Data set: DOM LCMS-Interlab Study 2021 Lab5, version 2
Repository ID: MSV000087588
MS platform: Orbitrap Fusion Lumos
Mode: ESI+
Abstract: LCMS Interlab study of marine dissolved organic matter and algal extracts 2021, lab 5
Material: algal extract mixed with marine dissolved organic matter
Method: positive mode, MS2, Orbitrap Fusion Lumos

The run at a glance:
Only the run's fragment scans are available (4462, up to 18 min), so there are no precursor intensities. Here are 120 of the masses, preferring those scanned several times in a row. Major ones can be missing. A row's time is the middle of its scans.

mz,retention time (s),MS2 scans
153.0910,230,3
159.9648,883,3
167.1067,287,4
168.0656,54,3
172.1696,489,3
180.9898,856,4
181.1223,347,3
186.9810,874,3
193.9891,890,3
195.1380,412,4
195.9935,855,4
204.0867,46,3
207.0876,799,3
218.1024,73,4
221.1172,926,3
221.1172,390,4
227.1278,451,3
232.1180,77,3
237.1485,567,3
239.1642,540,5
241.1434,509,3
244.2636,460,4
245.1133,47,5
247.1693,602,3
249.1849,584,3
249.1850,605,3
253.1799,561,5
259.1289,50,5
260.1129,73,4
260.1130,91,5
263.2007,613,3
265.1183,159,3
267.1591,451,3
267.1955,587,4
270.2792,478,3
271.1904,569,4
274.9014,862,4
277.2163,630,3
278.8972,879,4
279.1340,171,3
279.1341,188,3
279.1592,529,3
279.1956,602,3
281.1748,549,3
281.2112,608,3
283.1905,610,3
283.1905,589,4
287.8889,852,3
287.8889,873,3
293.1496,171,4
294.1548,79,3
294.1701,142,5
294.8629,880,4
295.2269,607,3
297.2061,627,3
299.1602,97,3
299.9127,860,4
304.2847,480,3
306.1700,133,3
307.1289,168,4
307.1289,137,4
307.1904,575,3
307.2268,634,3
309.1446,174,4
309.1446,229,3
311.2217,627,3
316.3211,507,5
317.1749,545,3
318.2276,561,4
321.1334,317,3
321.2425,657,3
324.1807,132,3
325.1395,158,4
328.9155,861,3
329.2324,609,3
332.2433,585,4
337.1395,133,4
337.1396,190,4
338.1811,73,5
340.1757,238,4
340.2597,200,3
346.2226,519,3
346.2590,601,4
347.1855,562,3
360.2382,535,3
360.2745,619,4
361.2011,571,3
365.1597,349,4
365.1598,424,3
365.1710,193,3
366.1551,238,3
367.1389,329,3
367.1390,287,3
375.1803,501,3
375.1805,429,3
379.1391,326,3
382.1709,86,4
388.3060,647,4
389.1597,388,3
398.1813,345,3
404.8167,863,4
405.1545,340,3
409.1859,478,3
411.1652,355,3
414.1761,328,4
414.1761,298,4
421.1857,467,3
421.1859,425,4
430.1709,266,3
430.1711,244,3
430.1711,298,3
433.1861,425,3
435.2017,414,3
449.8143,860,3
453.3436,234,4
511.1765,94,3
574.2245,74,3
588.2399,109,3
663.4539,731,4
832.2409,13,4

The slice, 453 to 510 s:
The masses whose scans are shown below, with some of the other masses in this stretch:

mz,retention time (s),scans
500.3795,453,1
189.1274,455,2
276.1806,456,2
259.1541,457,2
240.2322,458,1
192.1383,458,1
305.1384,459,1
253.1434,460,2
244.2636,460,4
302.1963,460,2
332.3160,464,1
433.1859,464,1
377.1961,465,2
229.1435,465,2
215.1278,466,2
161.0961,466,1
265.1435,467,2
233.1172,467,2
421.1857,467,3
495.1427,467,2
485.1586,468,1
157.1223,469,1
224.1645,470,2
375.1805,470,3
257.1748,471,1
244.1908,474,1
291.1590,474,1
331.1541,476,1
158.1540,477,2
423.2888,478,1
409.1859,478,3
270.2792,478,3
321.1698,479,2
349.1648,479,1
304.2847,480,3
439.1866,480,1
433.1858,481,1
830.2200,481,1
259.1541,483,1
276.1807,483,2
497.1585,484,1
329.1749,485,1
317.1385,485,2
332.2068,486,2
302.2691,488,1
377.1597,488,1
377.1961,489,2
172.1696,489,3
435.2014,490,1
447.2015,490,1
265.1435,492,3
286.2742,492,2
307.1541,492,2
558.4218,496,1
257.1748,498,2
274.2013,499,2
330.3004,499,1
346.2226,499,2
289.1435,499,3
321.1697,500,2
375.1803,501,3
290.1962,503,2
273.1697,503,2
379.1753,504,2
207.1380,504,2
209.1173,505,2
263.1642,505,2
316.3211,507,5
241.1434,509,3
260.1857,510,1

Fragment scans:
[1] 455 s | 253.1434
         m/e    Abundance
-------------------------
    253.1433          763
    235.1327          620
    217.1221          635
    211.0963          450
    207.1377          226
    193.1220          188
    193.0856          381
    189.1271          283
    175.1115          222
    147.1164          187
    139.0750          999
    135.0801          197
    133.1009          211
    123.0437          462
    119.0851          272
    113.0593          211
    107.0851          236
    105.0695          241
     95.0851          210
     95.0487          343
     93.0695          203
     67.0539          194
The ion is C14H21O4+. This scan alone may not settle the call.
Peak formulas, by exact mass:
  67.0539 C5H7+
  93.0695 C7H9+
  95.0487 C6H7O+
  95.0851 C7H11+
  105.0695 C8H9+
  107.0851 C8H11+
  113.0593 C6H9O2+
  119.0851 C9H11+
  123.0437 C7H7O2+
  133.1009 C10H13+
  135.0801 C9H11O+
  139.0750 C8H11O2+
  147.1164 C11H15+
  175.1115 C12H15O+ loss of C2H6O3
  189.1271 C13H17O+ loss of CH2O2 + H2O
  193.0856 C11H13O3+ loss of C3H8O
  193.1220 C12H17O2+ loss of C2H4O2
  207.1377 C13H19O2+ loss of CH2O2
  211.0963 C11H15O4+ loss of C3H6
  217.1221 C14H17O2+ loss of 2 H2O
  235.1327 C14H19O3+ loss of H2O
  253.1433 precursor

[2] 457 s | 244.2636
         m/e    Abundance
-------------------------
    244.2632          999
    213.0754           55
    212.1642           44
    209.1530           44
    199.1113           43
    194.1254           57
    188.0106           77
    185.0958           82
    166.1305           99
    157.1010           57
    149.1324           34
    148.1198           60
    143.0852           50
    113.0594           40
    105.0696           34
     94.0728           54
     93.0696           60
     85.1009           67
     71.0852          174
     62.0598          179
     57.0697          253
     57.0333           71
Best ion formula, uncertain: C15H34NO+. This scan alone may not settle the call.

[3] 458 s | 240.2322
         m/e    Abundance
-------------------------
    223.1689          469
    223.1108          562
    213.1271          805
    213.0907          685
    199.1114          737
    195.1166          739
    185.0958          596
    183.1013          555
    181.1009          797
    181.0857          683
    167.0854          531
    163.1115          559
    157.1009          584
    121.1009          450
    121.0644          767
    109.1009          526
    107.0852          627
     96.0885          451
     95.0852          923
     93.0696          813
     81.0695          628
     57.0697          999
Best ion formula, uncertain: C15H30NO+. Some main peaks are unassigned, so the spectrum may be mixed.

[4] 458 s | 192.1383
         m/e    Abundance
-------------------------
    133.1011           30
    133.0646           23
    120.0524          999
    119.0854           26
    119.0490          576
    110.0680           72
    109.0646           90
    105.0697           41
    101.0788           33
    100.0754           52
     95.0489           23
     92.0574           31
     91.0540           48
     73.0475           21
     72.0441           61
The ion is C12H18NO+. Some main peaks are unassigned, so the spectrum may be mixed.

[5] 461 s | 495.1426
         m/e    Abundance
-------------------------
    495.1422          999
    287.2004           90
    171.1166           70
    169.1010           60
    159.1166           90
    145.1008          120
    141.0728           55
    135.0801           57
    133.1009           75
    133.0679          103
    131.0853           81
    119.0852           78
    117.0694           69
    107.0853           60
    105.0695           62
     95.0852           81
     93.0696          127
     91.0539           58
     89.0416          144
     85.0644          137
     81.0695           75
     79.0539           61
Small ions: 171.1166 C13H15+, 169.1010 C13H13+, 159.1166 C12H15+, 145.1008 C11H13+, 135.0801 C9H11O+, 133.1009 C10H13+, 131.0853 C10H11+, 119.0852 C9H11+, 117.0694 C9H9+, 107.0853 C8H11+, 105.0695 C8H9+, 95.0852 C7H11+, 93.0696 C7H9+, 91.0539 C7H7+, 85.0644 C5H9O+, 81.0695 C6H9+, 79.0539 C6H7+. Possible markers: 91.0539 (benzyl or tropylium). Candidate ion formulas, none certain: C22H27N2O9S+, score 0.09.

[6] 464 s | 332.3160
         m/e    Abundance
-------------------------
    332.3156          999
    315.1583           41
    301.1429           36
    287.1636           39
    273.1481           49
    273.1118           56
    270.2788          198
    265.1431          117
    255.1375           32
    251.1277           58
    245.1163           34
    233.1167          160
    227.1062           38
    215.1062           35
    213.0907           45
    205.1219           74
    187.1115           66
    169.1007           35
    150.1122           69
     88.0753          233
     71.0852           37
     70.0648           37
Best ion formula, uncertain: C19H42NO3+.

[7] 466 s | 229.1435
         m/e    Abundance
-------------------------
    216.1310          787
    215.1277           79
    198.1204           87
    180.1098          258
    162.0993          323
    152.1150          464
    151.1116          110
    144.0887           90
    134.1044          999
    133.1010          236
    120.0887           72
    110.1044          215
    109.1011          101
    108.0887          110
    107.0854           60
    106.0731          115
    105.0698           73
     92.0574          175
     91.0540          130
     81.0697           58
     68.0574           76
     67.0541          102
Ion C12H21O4+, likely [M+H]+ of C12H20O4; structure open. Some main peaks are unassigned, so the spectrum may be mixed.

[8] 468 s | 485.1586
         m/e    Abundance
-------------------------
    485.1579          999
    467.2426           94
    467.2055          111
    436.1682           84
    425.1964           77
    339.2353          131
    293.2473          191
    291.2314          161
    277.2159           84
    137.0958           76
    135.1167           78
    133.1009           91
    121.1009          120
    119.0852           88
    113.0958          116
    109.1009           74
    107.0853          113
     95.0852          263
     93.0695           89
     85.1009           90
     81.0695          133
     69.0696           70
Small ions: 137.0958 C9H13O+, 135.1167 C10H15+, 133.1009 C10H13+, 121.1009 C9H13+, 119.0852 C9H11+, 113.0958 C7H13O+, 109.1009 C8H13+, 107.0853 C8H11+, 95.0852 C7H11+, 93.0695 C7H9+, 85.1009 C6H13+, 81.0695 C6H9+, 69.0696 C5H9+.

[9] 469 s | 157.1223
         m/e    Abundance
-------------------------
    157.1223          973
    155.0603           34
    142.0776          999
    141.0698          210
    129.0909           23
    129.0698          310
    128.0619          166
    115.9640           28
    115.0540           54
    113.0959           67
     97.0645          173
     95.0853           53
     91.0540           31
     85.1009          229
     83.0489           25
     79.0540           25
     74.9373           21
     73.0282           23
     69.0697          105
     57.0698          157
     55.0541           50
Best ion formula, uncertain: C9H17O2+.

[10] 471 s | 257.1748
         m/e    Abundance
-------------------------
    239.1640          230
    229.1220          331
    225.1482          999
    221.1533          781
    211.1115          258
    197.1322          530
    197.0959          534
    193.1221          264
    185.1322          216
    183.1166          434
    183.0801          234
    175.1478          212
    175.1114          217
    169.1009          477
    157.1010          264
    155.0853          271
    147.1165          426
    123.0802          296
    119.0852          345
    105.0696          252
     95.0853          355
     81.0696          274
The ion is C14H25O4+.
Peak formulas, by exact mass:
  81.0696 C6H9+
  95.0853 C7H11+
  105.0696 C8H9+
  119.0852 C9H11+
  123.0802 C8H11O+
  147.1165 C11H15+
  155.0853 C12H11+
  157.1010 C12H13+
  169.1009 C13H13+
  175.1114 C12H15O+
  175.1478 C13H19+
  185.1322 C14H17+
  193.1221 C12H17O2+
  221.1533 C14H21O2+ loss of 2 H2O
  225.1482 C13H21O3+ loss of CH4O
  239.1640 C14H23O3+ loss of H2O

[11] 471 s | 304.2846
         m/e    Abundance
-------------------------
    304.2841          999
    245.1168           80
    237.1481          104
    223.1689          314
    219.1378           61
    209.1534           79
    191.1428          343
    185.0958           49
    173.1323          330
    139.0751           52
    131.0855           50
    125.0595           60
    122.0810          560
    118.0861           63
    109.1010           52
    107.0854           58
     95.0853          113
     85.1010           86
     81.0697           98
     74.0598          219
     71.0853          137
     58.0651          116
Best ion formula, uncertain: C17H38NO3+.
Structure candidates for C17H37NO3 [M+H]+, most likely first:
  N,N-bis(2-hydroxyethyl)tridecan-1-amine oxide, CCCCCCCCCCCCC[N+]([O-])(CCO)CCO, p=0.48
  none of these, p=0.52
Peak formulas, by exact mass:
  58.0651 C3H8N+
  71.0853 C5H11+
  74.0598 C3H8NO+
  81.0697 C6H9+
  85.1010 C6H13+
  95.0853 C7H11+
  107.0854 C8H11+
  109.1010 C8H13+
  118.0861 C5H12NO2+
  122.0810 C4H12NO3+
  304.2841 precursor

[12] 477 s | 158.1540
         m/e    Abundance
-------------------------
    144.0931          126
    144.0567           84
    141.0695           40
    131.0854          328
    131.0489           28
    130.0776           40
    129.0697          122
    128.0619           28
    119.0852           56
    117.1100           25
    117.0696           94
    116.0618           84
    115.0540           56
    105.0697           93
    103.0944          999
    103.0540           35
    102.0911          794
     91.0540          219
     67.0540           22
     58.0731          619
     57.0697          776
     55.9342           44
Ion C9H20NO+, likely [M+H]+ of C9H19NO; structure open. Some main peaks are unassigned, so the spectrum may be mixed.

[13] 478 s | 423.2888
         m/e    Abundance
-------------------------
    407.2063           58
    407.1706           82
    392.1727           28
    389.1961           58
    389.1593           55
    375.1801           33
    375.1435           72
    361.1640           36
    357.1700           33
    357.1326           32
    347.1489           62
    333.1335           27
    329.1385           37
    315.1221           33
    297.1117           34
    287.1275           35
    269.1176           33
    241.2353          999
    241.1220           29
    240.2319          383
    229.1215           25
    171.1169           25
Ion C20H43N2O5S+, likely [M+H]+ of C20H42N2O5S; structure open.

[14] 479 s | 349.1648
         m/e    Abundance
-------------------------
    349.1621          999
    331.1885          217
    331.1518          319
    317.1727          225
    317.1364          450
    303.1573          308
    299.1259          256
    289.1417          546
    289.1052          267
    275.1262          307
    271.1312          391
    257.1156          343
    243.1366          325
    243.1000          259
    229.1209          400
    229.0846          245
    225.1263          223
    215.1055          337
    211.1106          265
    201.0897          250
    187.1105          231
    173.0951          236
The ion is C19H25O6+.
Peak formulas, by exact mass:
  173.0951 C12H13O+
  187.1105 C13H15O+
  201.0897 C13H13O2+
  211.1106 C15H15O+
  215.1055 C14H15O2+
  225.1263 C16H17O+
  229.0846 C14H13O3+
  229.1209 C15H17O2+
  243.1366 C16H19O2+
  349.1621 precursor

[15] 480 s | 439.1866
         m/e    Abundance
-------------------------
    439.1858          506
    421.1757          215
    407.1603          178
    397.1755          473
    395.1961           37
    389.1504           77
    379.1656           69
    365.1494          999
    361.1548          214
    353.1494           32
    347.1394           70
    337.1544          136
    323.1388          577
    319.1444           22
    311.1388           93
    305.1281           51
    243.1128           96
Ion C24H27N2O6+, likely [M+H]+ of C24H26N2O6; structure open.
Peak formulas, by exact mass:
  243.1128 C14H15N2O2+
  305.1281 C19H17N2O2+
  311.1388 C18H19N2O3+
  323.1388 C19H19N2O3+
  337.1544 C20H21N2O3+
  361.1548 C22H21N2O3+ loss of C2H6O3
  365.1494 C21H21N2O4+ loss of C3H6O2
  397.1755 C22H25N2O5+ loss of C2H2O
  407.1603 C23H23N2O5+ loss of CH4O
  421.1757 C24H25N2O5+ loss of H2O
  439.1858 precursor

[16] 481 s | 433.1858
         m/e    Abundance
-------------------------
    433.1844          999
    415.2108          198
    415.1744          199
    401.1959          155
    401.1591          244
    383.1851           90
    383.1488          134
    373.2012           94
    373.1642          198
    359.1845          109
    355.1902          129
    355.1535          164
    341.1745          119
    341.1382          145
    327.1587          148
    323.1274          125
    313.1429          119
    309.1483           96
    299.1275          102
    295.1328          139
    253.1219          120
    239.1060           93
Ion C23H29O8+, likely [M+H]+ of C23H28O8; structure open.
Peak formulas, by exact mass:
  239.1060 C16H15O2+
  253.1219 C17H17O2+
  295.1328 C19H19O3+
  299.1275 C18H19O4+
  309.1483 C20H21O3+
  313.1429 C19H21O4+
  323.1274 C20H19O4+
  327.1587 C20H23O4+
  341.1382 C20H21O5+ loss of C3H8O3
  341.1745 C21H25O4+ loss of C2H4O4
  355.1535 C21H23O5+ loss of C2H6O3
  355.1902 C22H27O4+ loss of CH2O4
  359.1845 C21H27O5+ loss of C2H2O3
  373.1642 C21H25O6+ loss of C2H4O2
  383.1488 C22H23O6+
  401.1591 C22H25O7+ loss of CH4O
  415.1744 C23H27O7+ loss of H2O
  433.1844 precursor

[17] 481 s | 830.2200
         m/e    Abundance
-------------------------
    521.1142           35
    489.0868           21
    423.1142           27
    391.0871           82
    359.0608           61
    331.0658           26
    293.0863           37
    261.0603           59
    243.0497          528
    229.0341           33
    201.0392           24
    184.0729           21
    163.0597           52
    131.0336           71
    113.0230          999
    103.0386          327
Small ions: 163.0597 C6H11O5+, 131.0336 C5H7O4+, 113.0230 C5H5O3+, 103.0386 C4H7O3+.

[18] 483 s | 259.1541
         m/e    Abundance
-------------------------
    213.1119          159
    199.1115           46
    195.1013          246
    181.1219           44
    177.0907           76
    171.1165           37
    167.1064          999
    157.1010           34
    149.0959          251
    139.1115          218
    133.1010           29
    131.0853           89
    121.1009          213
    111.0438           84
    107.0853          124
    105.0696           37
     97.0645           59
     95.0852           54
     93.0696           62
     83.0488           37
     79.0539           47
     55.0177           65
Tentatively dimethyl 4-oxoundecanedioate, COC(=O)CCCCCCC(=O)CCC(=O)OC or a related isomer (C13H22O5, [M+H]+).
Structure candidates for C13H22O5 [M+H]+, most likely first:
  dimethyl 4-oxoundecanedioate, COC(=O)CCCCCCC(=O)CCC(=O)OC, p=0.14
  none of these, p=0.86
Peak formulas, by exact mass:
  55.0177 C3H3O+
  79.0539 C6H7+
  93.0696 C7H9+
  95.0852 C7H11+
  97.0645 C6H9O+
  107.0853 C8H11+
  111.0438 C6H7O2+
  121.1009 C9H13+
  131.0853 C10H11+
  139.1115 C9H15O+
  149.0959 C10H13O+
  167.1064 C10H15O2+ loss of C3H8O3
  177.0907 C11H13O2+
  181.1219 C11H17O2+ loss of C2H6O3
  195.1013 C11H15O3+
  213.1119 C11H17O4+ loss of C2H6O

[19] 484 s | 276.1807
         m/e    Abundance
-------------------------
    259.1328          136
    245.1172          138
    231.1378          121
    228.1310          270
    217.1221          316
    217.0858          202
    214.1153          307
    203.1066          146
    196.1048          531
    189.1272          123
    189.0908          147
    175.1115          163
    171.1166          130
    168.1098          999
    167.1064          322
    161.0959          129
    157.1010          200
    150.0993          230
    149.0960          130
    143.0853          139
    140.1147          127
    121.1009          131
Elutes with scan 18, and together they fit one molecule, C13H22O5, as [M+H]+ there and [M+NH4]+ here. The ion is then C13H26NO5+.

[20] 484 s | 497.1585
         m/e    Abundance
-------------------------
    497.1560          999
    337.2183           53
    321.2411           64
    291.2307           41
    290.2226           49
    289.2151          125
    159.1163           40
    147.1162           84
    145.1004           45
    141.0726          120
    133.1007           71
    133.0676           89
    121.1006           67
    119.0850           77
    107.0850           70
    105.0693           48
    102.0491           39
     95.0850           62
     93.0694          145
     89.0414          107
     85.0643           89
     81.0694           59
Small ions: 159.1163 C12H15+, 147.1162 C11H15+, 133.1007 C10H13+, 121.1006 C9H13+, 119.0850 C9H11+, 107.0850 C8H11+, 105.0693 C8H9+, 95.0850 C7H11+, 93.0694 C7H9+, 85.0643 C5H9O+, 81.0694 C6H9+.

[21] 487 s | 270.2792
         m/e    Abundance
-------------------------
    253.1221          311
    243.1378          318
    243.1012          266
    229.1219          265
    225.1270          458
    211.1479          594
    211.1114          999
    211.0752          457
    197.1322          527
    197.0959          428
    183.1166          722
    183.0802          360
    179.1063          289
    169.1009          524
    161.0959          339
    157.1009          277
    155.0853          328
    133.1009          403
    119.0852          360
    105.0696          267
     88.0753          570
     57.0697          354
The ion is C17H36NO+. This scan alone may not settle the call. Some main peaks are unassigned, so the spectrum may be mixed.

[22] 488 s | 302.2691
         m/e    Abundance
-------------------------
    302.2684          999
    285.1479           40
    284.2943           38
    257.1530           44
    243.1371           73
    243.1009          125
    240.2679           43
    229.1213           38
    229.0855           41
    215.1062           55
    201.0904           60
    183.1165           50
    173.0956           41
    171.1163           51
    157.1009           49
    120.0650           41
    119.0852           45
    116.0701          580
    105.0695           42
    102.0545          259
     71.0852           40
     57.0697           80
Likely CCCCCCCCCCCCCNC(C(=O)O)C(C)O or a close isomer (C17H35NO3, [M+H]+).
Structure candidates for C17H35NO3 [M+H]+, most likely first:
  CCCCCCCCCCCCCNC(C(=O)O)C(C)O, p=0.40
  none of these, p=0.60
Peak formulas, by exact mass:
  57.0697 C4H9+
  71.0852 C5H11+
  102.0545 C4H8NO2+
  105.0695 C8H9+
  116.0701 C5H10NO2+
  119.0852 C9H11+
  120.0650 C4H10NO3+
  240.2679 C16H34N+ loss of CH2O3
  302.2684 precursor

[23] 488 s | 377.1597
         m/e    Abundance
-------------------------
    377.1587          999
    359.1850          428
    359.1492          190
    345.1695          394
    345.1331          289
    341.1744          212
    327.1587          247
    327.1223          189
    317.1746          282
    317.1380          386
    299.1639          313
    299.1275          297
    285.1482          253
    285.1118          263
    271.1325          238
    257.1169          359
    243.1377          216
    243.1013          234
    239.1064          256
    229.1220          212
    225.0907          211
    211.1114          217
The ion is C20H25O7+.
Peak formulas, by exact mass:
  211.1114 C15H15O+
  225.0907 C15H13O2+
  229.1220 C15H17O2+
  239.1064 C16H15O2+
  243.1013 C15H15O3+
  243.1377 C16H19O2+
  257.1169 C16H17O3+
  271.1325 C17H19O3+
  285.1118 C17H17O4+ loss of C3H8O3
  285.1482 C18H21O3+ loss of C2H4O4
  299.1275 C18H19O4+ loss of C2H6O3
  299.1639 C19H23O3+ loss of CH2O4
  317.1380 C18H21O5+ loss of C2H4O2
  327.1223 C19H19O5+
  345.1331 C19H21O6+ loss of CH4O
  359.1492 C20H23O6+ loss of H2O
  377.1587 precursor

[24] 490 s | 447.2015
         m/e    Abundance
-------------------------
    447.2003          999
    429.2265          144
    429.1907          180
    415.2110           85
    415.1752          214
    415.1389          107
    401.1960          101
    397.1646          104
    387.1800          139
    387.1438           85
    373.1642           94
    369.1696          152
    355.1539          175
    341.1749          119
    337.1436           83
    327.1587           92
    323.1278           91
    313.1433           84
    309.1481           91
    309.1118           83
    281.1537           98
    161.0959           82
Ion C24H31O8+, likely [M+H]+ of C24H30O8; structure open. This scan alone may not settle the call.
Structure candidates for C24H30O8 [M+H]+, most likely first:
  COC(=O)C1C(O)C2=CC(=O)CCC2(C)C23OC2CC2(C)C(CCC24CC(O)C(=O)O4)C13, p=0.16
  none of these, p=0.84
Peak formulas, by exact mass:
  161.0959 C11H13O+
  281.1537 C19H21O2+
  309.1481 C20H21O3+
  313.1433 C19H21O4+
  327.1587 C20H23O4+
  337.1436 C21H21O4+
  341.1749 C21H25O4+
  355.1539 C21H23O5+ loss of C3H8O3
  369.1696 C22H25O5+ loss of C2H6O3
  373.1642 C21H25O6+ loss of C3H6O2
  387.1438 C21H23O7+ loss of C3H8O
  387.1800 C22H27O6+ loss of C2H4O2
  397.1646 C23H25O6+
  401.1960 C23H29O6+ loss of CH2O2
  415.1752 C23H27O7+ loss of CH4O
  429.1907 C24H29O7+ loss of H2O
  447.2003 precursor

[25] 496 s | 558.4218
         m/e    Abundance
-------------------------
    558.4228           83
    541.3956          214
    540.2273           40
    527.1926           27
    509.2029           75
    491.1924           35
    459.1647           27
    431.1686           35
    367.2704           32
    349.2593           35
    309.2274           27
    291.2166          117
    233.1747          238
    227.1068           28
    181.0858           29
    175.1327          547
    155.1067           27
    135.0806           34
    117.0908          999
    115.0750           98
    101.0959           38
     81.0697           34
Tentatively PPG (9), CC(O)COC(C)COC(C)COC(C)COC(C)COC(C)COC(C)COC(C)COC(C)CO or a related isomer (C27H56O10, [M+NH4]+).
Structure candidates for C27H56O10 [M+NH4]+, most likely first:
  PPG (9), CC(O)COC(C)COC(C)COC(C)COC(C)COC(C)COC(C)COC(C)COC(C)CO, p=0.47
  none of these, p=0.53
Peak formulas, by exact mass:
  115.0750 C6H11O2+
  117.0908 C6H13O2+
  175.1327 C9H19O3+
  233.1747 C12H25O4+
  291.2166 C15H31O5+
  558.4228 precursor

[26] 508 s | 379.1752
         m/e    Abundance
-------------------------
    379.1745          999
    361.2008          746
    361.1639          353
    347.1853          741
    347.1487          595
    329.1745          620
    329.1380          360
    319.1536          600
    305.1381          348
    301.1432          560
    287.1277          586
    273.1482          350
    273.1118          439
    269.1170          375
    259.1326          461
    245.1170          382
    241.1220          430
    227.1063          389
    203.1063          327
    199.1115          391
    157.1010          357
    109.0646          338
Ion C20H27O7+, likely [M+H]+ of C20H26O7; structure open.
Peak formulas, by exact mass:
  109.0646 C7H9O+
  157.1010 C12H13+
  199.1115 C14H15O+
  203.1063 C13H15O2+
  227.1063 C15H15O2+
  241.1220 C16H17O2+
  245.1170 C15H17O3+
  259.1326 C16H19O3+
  269.1170 C17H17O3+
  273.1118 C16H17O4+
  273.1482 C17H21O3+
  287.1277 C17H19O4+ loss of C3H8O3
  301.1432 C18H21O4+ loss of C2H6O3
  305.1381 C17H21O5+ loss of C3H6O2
  319.1536 C18H23O5+ loss of C2H4O2
  329.1380 C19H21O5+
  347.1487 C19H23O6+ loss of CH4O
  361.1639 C20H25O6+ loss of H2O
  379.1745 precursor

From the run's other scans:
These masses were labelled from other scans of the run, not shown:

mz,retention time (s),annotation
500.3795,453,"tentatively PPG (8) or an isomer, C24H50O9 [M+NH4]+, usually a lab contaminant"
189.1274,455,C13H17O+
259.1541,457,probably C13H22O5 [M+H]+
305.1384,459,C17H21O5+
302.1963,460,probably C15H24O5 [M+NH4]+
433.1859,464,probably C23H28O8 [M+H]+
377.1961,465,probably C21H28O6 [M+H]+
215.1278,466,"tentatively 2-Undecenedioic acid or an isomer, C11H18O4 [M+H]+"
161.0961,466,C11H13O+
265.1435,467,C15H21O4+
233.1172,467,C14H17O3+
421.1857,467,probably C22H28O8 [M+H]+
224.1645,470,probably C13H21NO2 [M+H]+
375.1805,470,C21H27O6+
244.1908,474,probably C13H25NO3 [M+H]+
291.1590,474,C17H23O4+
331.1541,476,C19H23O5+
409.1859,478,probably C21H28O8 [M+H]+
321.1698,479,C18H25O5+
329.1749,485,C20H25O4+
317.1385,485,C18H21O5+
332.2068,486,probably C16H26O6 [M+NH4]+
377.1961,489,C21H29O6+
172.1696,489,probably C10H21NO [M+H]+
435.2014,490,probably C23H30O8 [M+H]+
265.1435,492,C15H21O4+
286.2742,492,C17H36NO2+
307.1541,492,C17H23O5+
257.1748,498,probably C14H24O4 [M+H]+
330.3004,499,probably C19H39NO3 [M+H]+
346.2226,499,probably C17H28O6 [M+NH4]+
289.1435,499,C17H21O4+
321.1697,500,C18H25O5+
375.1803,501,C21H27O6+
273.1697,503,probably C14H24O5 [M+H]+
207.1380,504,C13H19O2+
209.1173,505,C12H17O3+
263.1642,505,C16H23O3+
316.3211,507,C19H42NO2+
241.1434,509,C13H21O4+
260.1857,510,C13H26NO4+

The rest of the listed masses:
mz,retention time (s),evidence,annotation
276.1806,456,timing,probably [M+NH4]+ of the molecule that gives 259.1541 (C13H22O5)
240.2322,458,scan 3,tentatively C15H30NO+ (the spectrum may be mixed)
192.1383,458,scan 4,probably C12H18NO+ (the spectrum may be mixed)
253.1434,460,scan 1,probably C14H21O4+
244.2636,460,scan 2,tentatively C15H34NO+
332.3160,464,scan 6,tentatively C19H42NO3+
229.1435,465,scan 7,probably C12H20O4 [M+H]+ (the spectrum may be mixed)
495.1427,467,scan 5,not assigned
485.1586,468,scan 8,not assigned
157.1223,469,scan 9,tentatively C9H17O2+
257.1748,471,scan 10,C14H25O4+
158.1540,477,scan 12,probably C9H19NO [M+H]+ (the spectrum may be mixed)
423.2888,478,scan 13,probably C20H42N2O5S [M+H]+
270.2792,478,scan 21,probably C17H36NO+ (the spectrum may be mixed)
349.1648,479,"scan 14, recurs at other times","C19H25O6+ (perhaps background, or a peak's tail)"
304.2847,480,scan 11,tentatively C17H38NO3+
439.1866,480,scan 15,probably C24H26N2O6 [M+H]+
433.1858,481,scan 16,probably C23H28O8 [M+H]+
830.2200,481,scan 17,not assigned
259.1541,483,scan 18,"tentatively dimethyl 4-oxoundecanedioate or an isomer, C13H22O5 [M+H]+"
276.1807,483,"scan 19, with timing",probably [M+NH4]+ of the molecule that gives 259.1541 (tentatively dimethyl 4-oxoundecanedioate or an isomer)
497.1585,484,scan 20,not assigned
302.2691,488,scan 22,"likely CCCCCCCCCCCCCNC(C(=O)O)C(C)O or an isomer, C17H35NO3 [M+H]+"
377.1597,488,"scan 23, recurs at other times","C20H25O7+ (perhaps background, or a peak's tail)"
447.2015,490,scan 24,probably C24H30O8 [M+H]+
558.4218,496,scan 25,"tentatively PPG (9) or an isomer, C27H56O10 [M+NH4]+, usually a lab contaminant"
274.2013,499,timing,probably [M+NH4]+ of the molecule that gives 257.1748 (C14H24O4)
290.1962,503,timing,probably [M+NH4]+ of the molecule that gives 273.1697 (C14H24O5)
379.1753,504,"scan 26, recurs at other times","probably C20H26O7 [M+H]+ (perhaps background, or a peak's tail)"

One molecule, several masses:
- At 457 s, 2 masses probably come from one molecule, C13H22O5: 259.1541 [M+H]+ and 276.1806 [M+NH4]+.
- At 483 s, 2 masses probably come from one molecule, tentatively dimethyl 4-oxoundecanedioate or an isomer (C13H22O5): 259.1541 [M+H]+ and 276.1807 [M+NH4]+.
- At 498 s, 2 masses probably come from one molecule, C14H24O4: 257.1748 [M+H]+ and 274.2013 [M+NH4]+.
- At 503 s, 2 masses probably come from one molecule, C14H24O5: 273.1697 [M+H]+ and 290.1962 [M+NH4]+.